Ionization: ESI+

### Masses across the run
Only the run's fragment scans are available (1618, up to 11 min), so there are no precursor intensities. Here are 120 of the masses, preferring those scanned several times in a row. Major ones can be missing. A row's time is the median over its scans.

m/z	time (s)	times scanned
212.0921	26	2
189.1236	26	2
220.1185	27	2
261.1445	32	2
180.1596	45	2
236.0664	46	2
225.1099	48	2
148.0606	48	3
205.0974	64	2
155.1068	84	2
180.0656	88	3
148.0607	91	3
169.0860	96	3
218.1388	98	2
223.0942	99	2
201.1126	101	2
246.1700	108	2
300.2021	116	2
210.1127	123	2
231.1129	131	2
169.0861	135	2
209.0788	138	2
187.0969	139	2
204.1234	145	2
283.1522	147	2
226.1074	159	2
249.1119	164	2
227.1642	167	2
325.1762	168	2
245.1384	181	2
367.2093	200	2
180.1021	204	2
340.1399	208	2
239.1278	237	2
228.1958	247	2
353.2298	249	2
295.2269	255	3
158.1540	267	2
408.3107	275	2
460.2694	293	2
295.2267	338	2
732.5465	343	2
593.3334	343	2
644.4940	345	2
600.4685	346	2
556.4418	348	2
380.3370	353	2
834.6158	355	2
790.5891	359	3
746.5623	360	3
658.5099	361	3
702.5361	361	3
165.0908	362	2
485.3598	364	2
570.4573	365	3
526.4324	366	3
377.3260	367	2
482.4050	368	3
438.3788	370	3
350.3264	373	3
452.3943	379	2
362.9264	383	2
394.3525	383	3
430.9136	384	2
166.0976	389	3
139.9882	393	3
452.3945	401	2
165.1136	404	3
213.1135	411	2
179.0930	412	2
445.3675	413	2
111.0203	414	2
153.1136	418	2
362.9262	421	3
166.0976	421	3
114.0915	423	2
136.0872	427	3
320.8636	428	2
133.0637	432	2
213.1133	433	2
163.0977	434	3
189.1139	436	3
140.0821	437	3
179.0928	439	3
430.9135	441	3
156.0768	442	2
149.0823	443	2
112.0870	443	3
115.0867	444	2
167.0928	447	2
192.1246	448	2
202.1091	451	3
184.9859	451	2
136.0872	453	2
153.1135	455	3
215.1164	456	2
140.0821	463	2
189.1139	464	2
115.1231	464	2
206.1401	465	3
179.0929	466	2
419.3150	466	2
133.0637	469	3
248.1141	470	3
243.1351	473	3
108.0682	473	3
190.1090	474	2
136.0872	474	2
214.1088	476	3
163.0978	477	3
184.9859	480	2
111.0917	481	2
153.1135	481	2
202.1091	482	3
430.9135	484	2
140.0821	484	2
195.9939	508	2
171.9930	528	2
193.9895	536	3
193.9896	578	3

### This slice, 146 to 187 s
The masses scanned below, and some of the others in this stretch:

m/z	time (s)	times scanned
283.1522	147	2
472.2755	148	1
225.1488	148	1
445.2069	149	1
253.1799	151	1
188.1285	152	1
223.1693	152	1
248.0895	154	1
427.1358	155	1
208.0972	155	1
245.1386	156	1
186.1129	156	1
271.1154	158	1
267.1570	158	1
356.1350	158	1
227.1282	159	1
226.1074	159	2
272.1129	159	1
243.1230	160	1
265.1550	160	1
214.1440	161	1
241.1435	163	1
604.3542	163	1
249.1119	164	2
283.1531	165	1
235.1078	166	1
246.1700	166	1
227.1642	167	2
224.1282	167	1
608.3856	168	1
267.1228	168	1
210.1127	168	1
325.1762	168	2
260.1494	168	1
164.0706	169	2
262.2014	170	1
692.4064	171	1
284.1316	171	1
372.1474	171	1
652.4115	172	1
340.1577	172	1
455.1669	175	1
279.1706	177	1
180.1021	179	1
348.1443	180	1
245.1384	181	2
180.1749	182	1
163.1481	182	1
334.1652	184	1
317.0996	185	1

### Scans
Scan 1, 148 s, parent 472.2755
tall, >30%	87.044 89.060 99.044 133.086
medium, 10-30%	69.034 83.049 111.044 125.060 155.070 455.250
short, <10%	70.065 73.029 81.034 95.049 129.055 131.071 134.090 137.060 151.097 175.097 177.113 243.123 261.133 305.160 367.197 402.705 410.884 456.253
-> C20H42NO11+; most likely C20H38O11 as [M+NH4]+. No structure assigned. (p = 0.96).
Annotated peaks:
- 455.250 = C20H39O11+ loss of NH3
- 243.123 = C12H19O5+
- 177.113 = C8H17O4+
- 175.097 = C8H15O4+
- 155.070 = C8H11O3+
- 151.097 = C6H15O4+
- 137.060 = C8H9O2+
- 133.086 = C6H13O3+
- 131.071 = C6H11O3+
- 129.055 = C6H9O3+
- 125.060 = C7H9O2+
- 111.044 = C6H7O2+
- 99.044 = C5H7O2+
- 95.049 = C6H7O+
- 89.060 = C4H9O2+
- 87.044 = C4H7O2+
- 83.049 = C5H7O+
- 81.034 = C5H5O+
- 73.029 = C3H5O2+
- 69.034 = C4H5O+
Candidates for C20H38O11 [M+NH4]+, with the chance of each:
- 0.12 OCCOCCOCCOCCOC1COC2C(OCCOCCOCCO)COC12 (in silico)
- 0.03 OCCOCCOCCOCCOC=COC=COCCOCCOCCOCCO (in silico)
- 0.85 something else

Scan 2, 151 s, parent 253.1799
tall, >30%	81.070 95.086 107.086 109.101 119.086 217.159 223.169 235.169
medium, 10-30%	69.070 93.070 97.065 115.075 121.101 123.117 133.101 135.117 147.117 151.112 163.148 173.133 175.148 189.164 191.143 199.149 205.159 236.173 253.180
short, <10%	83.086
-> C15H25O3+; most likely C15H24O3 as [M+H]+. No structure assigned. (p = 0.88).
Annotated peaks:
- 253.180 = C15H25O3+ precursor
- 235.169 = C15H23O2+ loss of H2O
- 223.169 = C14H23O2+ loss of CH2O
- 217.159 = C15H21O+ loss of 2 H2O
- 205.159 = C14H21O+ loss of CH4O2
- 199.149 = C15H19+ loss of 3 H2O
- 191.143 = C13H19O+ loss of C2H6O2
- 189.164 = C14H21+ loss of CH2O2 + H2O
- 175.148 = C13H19+ loss of C2H6O3
- 173.133 = C13H17+
- 163.148 = C12H19+ loss of C3H6O3
- 151.112 = C10H15O+
- 147.117 = C11H15+
- 135.117 = C10H15+
- 133.101 = C10H13+
- 123.117 = C9H15+
- 121.101 = C9H13+
- 119.086 = C9H11+
- 115.075 = C6H11O2+
- 109.101 = C8H13+
- 107.086 = C8H11+
- 97.065 = C6H9O+
- 95.086 = C7H11+
- 93.070 = C7H9+
- 83.086 = C6H11+
- 81.070 = C6H9+
- 69.070 = C5H9+

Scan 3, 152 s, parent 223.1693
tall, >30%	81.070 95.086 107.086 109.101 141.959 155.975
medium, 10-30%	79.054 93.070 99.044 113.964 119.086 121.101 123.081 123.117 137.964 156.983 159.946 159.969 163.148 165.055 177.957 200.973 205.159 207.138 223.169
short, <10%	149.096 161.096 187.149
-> C14H23O2+; most likely C14H22O2 as [M+H]+. No structure assigned. (p = 0.76).
Annotated peaks:
- 223.169 = C14H23O2+ precursor
- 207.138 = C13H19O2+ loss of CH4
- 205.159 = C14H21O+ loss of H2O
- 187.149 = C14H19+ loss of 2 H2O
- 163.148 = C12H19+ loss of C2H4O2
- 161.096 = C11H13O+
- 149.096 = C10H13O+ loss of C4H10O
- 123.117 = C9H15+
- 123.081 = C8H11O+
- 121.101 = C9H13+
- 119.086 = C9H11+
- 109.101 = C8H13+
- 107.086 = C8H11+
- 99.044 = C5H7O2+
- 95.086 = C7H11+
- 93.070 = C7H9+
- 81.070 = C6H9+
- 79.054 = C6H7+

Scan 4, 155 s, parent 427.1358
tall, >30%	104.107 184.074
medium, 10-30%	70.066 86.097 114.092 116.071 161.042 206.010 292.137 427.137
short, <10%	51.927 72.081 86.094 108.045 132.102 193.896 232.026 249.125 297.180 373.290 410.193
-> By mass alone: 132.102 C6H14NO2+, 116.071 C5H10NO2+, 114.092 C6H12NO+, 108.045 C6H6NO+, 104.107 C5H14NO+, 86.097 C5H12N+, 72.081 C4H10N+, 70.066 C4H8N+. Possible markers: 104.107 (choline).

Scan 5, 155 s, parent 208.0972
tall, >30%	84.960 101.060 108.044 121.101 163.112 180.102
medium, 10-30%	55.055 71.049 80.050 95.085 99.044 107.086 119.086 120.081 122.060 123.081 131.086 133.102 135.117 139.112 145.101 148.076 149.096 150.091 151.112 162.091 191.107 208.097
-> Composition C11H14NO3+; not identified further. (p = 0.93).
Annotated peaks:
- 208.097 = C11H14NO3+ precursor
- 180.102 = C10H14NO2+ loss of CO
- 162.091 = C10H12NO+ loss of CH2O2
- 150.091 = C9H12NO+ loss of C2H2O2
- 149.096 = C10H13O+ loss of CHNO2
- 148.076 = C9H10NO+ loss of C2H4O2
- 133.102 = C10H13+ loss of CHNO3
- 131.086 = C10H11+ loss of CH3NO3
- 123.081 = C8H11O+ loss of C3H3NO2
- 122.060 = C7H8NO+ loss of C4H6O2
- 121.101 = C9H13+ loss of C2HNO3
- 120.081 = C8H10N+ loss of C3H4O3
- 119.086 = C9H11+ loss of C2H3NO3
- 108.044 = C6H6NO+
- 107.086 = C8H11+
- 101.060 = C5H9O2+
- 99.044 = C5H7O2+
- 95.085 = C7H11+
- 80.050 = C5H6N+
- 71.049 = C4H7O+
- 55.055 = C4H7+

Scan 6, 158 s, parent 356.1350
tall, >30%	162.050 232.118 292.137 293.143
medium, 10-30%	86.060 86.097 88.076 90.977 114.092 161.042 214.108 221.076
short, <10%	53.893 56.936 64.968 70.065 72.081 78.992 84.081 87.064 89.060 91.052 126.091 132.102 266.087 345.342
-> By mass alone: 132.102 C6H14NO2+, 126.091 C7H12NO+, 114.092 C6H12NO+, 89.060 C4H9O2+, 88.076 C4H10NO+, 86.097 C5H12N+, 86.060 C4H8NO+, 84.081 C5H10N+, 72.081 C4H10N+, 70.065 C4H8N+.

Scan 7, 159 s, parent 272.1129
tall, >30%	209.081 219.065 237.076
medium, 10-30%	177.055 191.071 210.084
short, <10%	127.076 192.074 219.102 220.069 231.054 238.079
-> C12H18NO6+; most likely C12H14O6 as [M+NH4]+. No structure assigned. (p = 0.98).
Annotated peaks:
- 237.076 = C12H13O5+ loss of H2O + NH3
- 219.065 = C12H11O4+ loss of 2 H2O + NH3
- 209.081 = C11H13O4+ loss of CH5NO2
- 191.071 = C11H11O3+
- 177.055 = C10H9O3+

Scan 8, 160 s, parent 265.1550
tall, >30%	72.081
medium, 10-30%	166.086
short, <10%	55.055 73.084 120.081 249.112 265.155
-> Valylphenylalanine, C14H20N2O3, [M+H]+, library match (level 2). SMILES CC(C)C(N)C(=O)NC(Cc1ccccc1)C(=O)O.
Annotated peaks:
- 265.155 = C14H21N2O3+ precursor
- 166.086 = C9H12NO2+ (piece *NC(Cc1ccccc1)C(=O)O)
- 120.081 = C8H10N+ phenylalanine immonium
- 72.081 = C4H10N+ valine immonium
- 55.055 = C4H7+

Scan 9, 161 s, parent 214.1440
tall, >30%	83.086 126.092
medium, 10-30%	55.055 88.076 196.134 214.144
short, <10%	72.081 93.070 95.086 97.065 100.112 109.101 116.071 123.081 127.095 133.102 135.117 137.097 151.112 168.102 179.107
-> Composition C11H20NO3+; not identified further. (p = 1.00).
Annotated peaks:
- 214.144 = C11H20NO3+ precursor
- 196.134 = C11H18NO2+ loss of H2O
- 179.107 = C11H15O2+ loss of H2O + NH3
- 168.102 = C9H14NO2+ loss of C2H6O
- 133.102 = C10H13+
- 126.092 = C7H12NO+ loss of C4H8O2
- 123.081 = C8H11O+ loss of C3H9NO2
- 100.112 = C6H14N+
- 95.086 = C7H11+
- 93.070 = C7H9+
- 88.076 = C4H10NO+
- 83.086 = C6H11+
- 72.081 = C4H10N+
- 55.055 = C4H7+

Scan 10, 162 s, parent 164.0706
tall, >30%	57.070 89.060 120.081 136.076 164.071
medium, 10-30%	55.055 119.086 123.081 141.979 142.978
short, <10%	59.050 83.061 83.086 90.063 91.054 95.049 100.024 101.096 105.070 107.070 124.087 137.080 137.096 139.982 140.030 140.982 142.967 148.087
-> Composition C9H10NO2+; not identified further. (p = 1.00).
Annotated peaks:
- 164.071 = C9H10NO2+ precursor
- 136.076 = C8H10NO+ loss of CO
- 120.081 = C8H10N+ loss of CO2
- 105.070 = C8H9+ loss of CHNO2
- 95.049 = C6H7O+ loss of C3H3NO
- 91.054 = C7H7+ loss of C2H3NO2
- 59.050 = C3H7O+
- 55.055 = C4H7+
Candidates for C9H11NO3 [M+H-H2O]+, with the chance of each:
- 0.15 Tyrosine, NC(Cc1ccc(O)cc1)C(=O)O
- 0.85 something else

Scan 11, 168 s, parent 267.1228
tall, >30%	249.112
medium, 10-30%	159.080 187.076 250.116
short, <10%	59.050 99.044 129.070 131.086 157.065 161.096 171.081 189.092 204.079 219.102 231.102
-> C14H19O5+; most likely C14H18O5 as [M+H]+. No structure assigned. (p = 0.94).
Annotated peaks:
- 249.112 = C14H17O4+ loss of H2O
- 231.102 = C14H15O3+ loss of 2 H2O
- 189.092 = C12H13O2+ loss of C2H6O3
- 187.076 = C12H11O2+
- 161.096 = C11H13O+
- 159.080 = C11H11O+
- 131.086 = C10H11+
- 129.070 = C10H9+
- 99.044 = C5H7O2+

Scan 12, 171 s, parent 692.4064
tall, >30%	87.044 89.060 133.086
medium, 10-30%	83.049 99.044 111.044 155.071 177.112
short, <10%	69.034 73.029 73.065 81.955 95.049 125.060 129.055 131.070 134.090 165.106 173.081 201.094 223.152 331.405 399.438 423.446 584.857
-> C30H62NO16+; most likely C30H58O16 as [M+NH4]+. No structure assigned. (p = 0.95).
Annotated peaks:
- 177.112 = C8H17O4+
- 173.081 = C8H13O4+
- 155.071 = C8H11O3+
- 133.086 = C6H13O3+
- 129.055 = C6H9O3+
- 125.060 = C7H9O2+
- 111.044 = C6H7O2+
- 99.044 = C5H7O2+
- 95.049 = C6H7O+
- 89.060 = C4H9O2+
- 87.044 = C4H7O2+
- 83.049 = C5H7O+
- 73.065 = C4H9O+
- 73.029 = C3H5O2+
- 69.034 = C4H5O+

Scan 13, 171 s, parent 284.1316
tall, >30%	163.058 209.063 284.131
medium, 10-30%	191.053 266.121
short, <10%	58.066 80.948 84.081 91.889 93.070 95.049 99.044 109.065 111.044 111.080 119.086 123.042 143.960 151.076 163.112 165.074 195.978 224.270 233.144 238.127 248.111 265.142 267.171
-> C14H22NO3S+; most likely C14H21NO3S as [M+H]+. No structure assigned. (p = 0.88).
Annotated peaks:
- 284.131 = C14H22NO3S+ precursor
- 266.121 = C14H20NO2S+ loss of H2O
- 248.111 = C14H18NOS+ loss of 2 H2O
- 238.127 = C13H20NOS+ loss of CH2O2
- 209.063 = C11H13O2S+ loss of C3H9NO
- 191.053 = C11H11OS+
- 165.074 = C10H13S+
- 163.112 = C11H15O+
- 163.058 = C10H11S+
- 151.076 = C9H11O2+
- 119.086 = C9H11+
- 111.080 = C7H11O+
- 111.044 = C6H7O2+
- 109.065 = C7H9O+
- 99.044 = C5H7O2+
- 95.049 = C6H7O+
- 93.070 = C7H9+
- 84.081 = C5H10N+
- 58.066 = C3H8N+

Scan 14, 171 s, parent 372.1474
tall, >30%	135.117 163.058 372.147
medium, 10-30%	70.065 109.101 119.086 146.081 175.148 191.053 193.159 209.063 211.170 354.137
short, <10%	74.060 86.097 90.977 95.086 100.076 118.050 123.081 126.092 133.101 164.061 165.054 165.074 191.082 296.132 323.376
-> Best ion formula, uncertain: C17H26NO6S+. (p = 0.55).
Annotated peaks:
- 372.147 = C17H26NO6S+ precursor
- 354.137 = C17H24NO5S+ loss of H2O
- 296.132 = C15H22NO3S+ loss of C2H4O3
- 211.170 = C13H23O2+
- 209.063 = C11H13O2S+
- 193.159 = C13H21O+
- 191.053 = C11H11OS+
- 175.148 = C13H19+
- 165.074 = C10H13S+
- 165.054 = C9H9O3+
- 163.058 = C10H11S+
- 146.081 = C6H12NO3+
- 135.117 = C10H15+
- 133.101 = C10H13+
- 126.092 = C7H12NO+
- 123.081 = C8H11O+
- 119.086 = C9H11+
- 118.050 = C4H8NO3+
- 109.101 = C8H13+
- 100.076 = C5H10NO+
- 95.086 = C7H11+
- 86.097 = C5H12N+
- 74.060 = C3H8NO+
- 70.065 = C4H8N+

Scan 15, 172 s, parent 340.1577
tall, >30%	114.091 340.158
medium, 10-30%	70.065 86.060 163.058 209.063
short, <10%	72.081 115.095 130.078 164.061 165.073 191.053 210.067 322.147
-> C17H26NO4S+; most likely C17H25NO4S as [M+H]+. No structure assigned. (p = 0.74).
Annotated peaks:
- 340.158 = C17H26NO4S+ precursor
- 322.147 = C17H24NO3S+ loss of H2O
- 209.063 = C11H13O2S+
- 191.053 = C11H11OS+
- 165.073 = C10H13S+
- 163.058 = C10H11S+
- 114.091 = C6H12NO+
- 86.060 = C4H8NO+
- 72.081 = C4H10N+
- 70.065 = C4H8N+

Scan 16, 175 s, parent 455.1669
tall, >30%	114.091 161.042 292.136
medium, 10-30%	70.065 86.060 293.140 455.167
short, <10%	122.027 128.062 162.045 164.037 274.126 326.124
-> Candidate ion formulas, none certain: C21H31N2O5S2+ 0.68. The first would be C21H30N2O5S2 as [M+H]+. Under C21H31N2O5S2+: assigned product ions: 326.124 C16H24NO2S2+, 292.136 C16H22NO2S+, 161.042 C10H9S+, 122.027 C3H8NO2S+, 114.091 C6H12NO+, 86.060 C4H8NO+, 70.065 C4H8N+.

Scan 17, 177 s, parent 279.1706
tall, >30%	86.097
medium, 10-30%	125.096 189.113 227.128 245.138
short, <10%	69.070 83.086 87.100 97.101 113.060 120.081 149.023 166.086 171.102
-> C15H23N2O3+; most likely C15H22N2O3 as [M+H]+. No structure assigned. (p = 0.99).
Annotated peaks:
- 171.102 = C9H15O3+
- 166.086 = C9H12NO2+
- 149.023 = C8H5O3+
- 125.096 = C8H13O+
- 120.081 = C8H10N+
- 97.101 = C7H13+
- 86.097 = C5H12N+
- 69.070 = C5H9+
Candidates for C15H22N2O3 [M+H]+, with the chance of each:
- 0.06 H-Leu-Phe-OH, CC(C)CC(N)C(=O)NC(Cc1ccccc1)C(=O)O
- 0.04 H-Ile-Phe, CCC(C)C(N)C(=O)NC(Cc1ccccc1)C(=O)O
- 0.90 something else

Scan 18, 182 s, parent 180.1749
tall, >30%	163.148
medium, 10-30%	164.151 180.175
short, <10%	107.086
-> Composition C12H22N+; not identified further. (p = 1.00).
Annotated peaks:
- 180.175 = C12H22N+ precursor
- 163.148 = C12H19+ loss of NH3
- 107.086 = C8H11+ loss of C4H11N

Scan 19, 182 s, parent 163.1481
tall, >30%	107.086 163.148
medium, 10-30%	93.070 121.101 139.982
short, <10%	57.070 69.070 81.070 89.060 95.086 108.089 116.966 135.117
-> Composition C12H19+; not identified further. (p = 0.99).
Annotated peaks:
- 163.148 = C12H19+ precursor
- 135.117 = C10H15+ loss of C2H4
- 121.101 = C9H13+ loss of C3H6
- 107.086 = C8H11+ loss of C4H8
- 95.086 = C7H11+ loss of C5H8
- 93.070 = C7H9+ loss of C5H10
- 81.070 = C6H9+ loss of C6H10
- 69.070 = C5H9+ loss of C7H10
- 57.070 = C4H9+

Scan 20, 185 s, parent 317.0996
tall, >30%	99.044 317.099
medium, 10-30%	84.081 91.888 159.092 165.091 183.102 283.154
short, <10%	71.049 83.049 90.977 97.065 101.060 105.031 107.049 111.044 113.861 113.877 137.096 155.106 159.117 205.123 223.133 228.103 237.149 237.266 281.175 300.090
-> By mass alone: 165.091 C10H13O2+, 159.117 C12H15+, 159.092 C10H11N2+, 137.096 C9H13O+, 111.044 C6H7O2+, 107.049 C7H7O+, 101.060 C5H9O2+, 99.044 C5H7O2+, 97.065 C6H9O+, 84.081 C5H10N+, 83.049 C5H7O+, 71.049 C4H7O+. Possible markers: 159.092 (tryptophan immonium), 84.081 (lysine or pipecolate immonium).

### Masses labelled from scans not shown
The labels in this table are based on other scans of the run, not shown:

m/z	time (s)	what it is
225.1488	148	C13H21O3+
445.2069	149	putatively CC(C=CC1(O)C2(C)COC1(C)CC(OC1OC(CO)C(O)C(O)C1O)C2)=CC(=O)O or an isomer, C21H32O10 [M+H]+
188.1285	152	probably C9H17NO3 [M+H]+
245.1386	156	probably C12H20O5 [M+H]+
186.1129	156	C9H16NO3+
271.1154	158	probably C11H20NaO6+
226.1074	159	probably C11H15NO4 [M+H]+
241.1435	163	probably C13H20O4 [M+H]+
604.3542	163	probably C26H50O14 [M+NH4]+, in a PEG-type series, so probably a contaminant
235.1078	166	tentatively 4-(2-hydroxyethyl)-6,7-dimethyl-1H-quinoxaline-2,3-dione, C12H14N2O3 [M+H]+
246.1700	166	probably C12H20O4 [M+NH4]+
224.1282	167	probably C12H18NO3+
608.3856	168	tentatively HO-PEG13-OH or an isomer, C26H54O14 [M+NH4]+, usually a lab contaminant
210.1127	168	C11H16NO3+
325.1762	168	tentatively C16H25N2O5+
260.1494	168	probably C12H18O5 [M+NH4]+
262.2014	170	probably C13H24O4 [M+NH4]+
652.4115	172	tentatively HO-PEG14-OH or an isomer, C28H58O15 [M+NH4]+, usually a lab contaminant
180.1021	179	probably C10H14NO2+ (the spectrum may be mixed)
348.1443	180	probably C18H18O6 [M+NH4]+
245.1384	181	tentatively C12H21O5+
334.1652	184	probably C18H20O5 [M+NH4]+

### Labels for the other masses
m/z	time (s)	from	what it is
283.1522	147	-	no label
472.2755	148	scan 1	probably C20H38O11 [M+NH4]+, in a PEG-type series, so probably a contaminant
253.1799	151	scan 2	probably C15H24O3 [M+H]+
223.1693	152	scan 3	probably C14H22O2 [M+H]+
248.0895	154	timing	probably [M+Na]+ of the molecule that gives 226.1074 (C11H15NO4)
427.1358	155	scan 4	no label
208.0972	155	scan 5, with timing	probably [M+H-H2O]+ of the molecule that gives 226.1074 (C11H15NO4)
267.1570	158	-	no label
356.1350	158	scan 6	no label
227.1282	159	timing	probably [M+H-H2O]+ of the molecule that gives 245.1386 (C12H20O5)
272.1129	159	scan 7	probably C12H14O6 [M+NH4]+
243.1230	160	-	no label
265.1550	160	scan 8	putatively Valylphenylalanine, C14H20N2O3 [M+H]+
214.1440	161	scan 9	C11H20NO3+
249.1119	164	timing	probably [M+H-H2O]+ of the molecule that gives 267.1228 (C14H18O5)
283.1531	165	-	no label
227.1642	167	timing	probably [M+H-H2O]+ of the molecule that gives 262.2014 (C13H24O4)
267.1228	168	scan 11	probably C14H18O5 [M+H]+
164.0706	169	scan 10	C9H10NO2+
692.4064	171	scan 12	probably C30H58O16 [M+NH4]+, in a PEG-type series, so probably a contaminant
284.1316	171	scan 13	probably C14H21NO3S [M+H]+
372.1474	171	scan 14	tentatively C17H26NO6S+
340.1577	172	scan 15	probably C17H25NO4S [M+H]+
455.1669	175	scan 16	no label
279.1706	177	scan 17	probably C15H22N2O3 [M+H]+
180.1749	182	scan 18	C12H22N+
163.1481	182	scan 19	C12H19+
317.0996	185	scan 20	no label

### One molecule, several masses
- At 156 s, 2 masses probably come from one molecule, C12H20O5: 245.1386 [M+H]+ and 227.1282 [M+H-H2O]+.
- At 159 s, 3 masses probably come from one molecule, C11H15NO4: 226.1074 [M+H]+, 248.0895 [M+Na]+ and 208.0972 [M+H-H2O]+.
- At 168 s, 2 masses probably come from one molecule, C14H18O5: 267.1228 [M+H]+ and 249.1119 [M+H-H2O]+.
- At 170 s, 2 masses probably come from one molecule, C13H24O4: 262.2014 [M+NH4]+ and 227.1642 [M+H-H2O]+.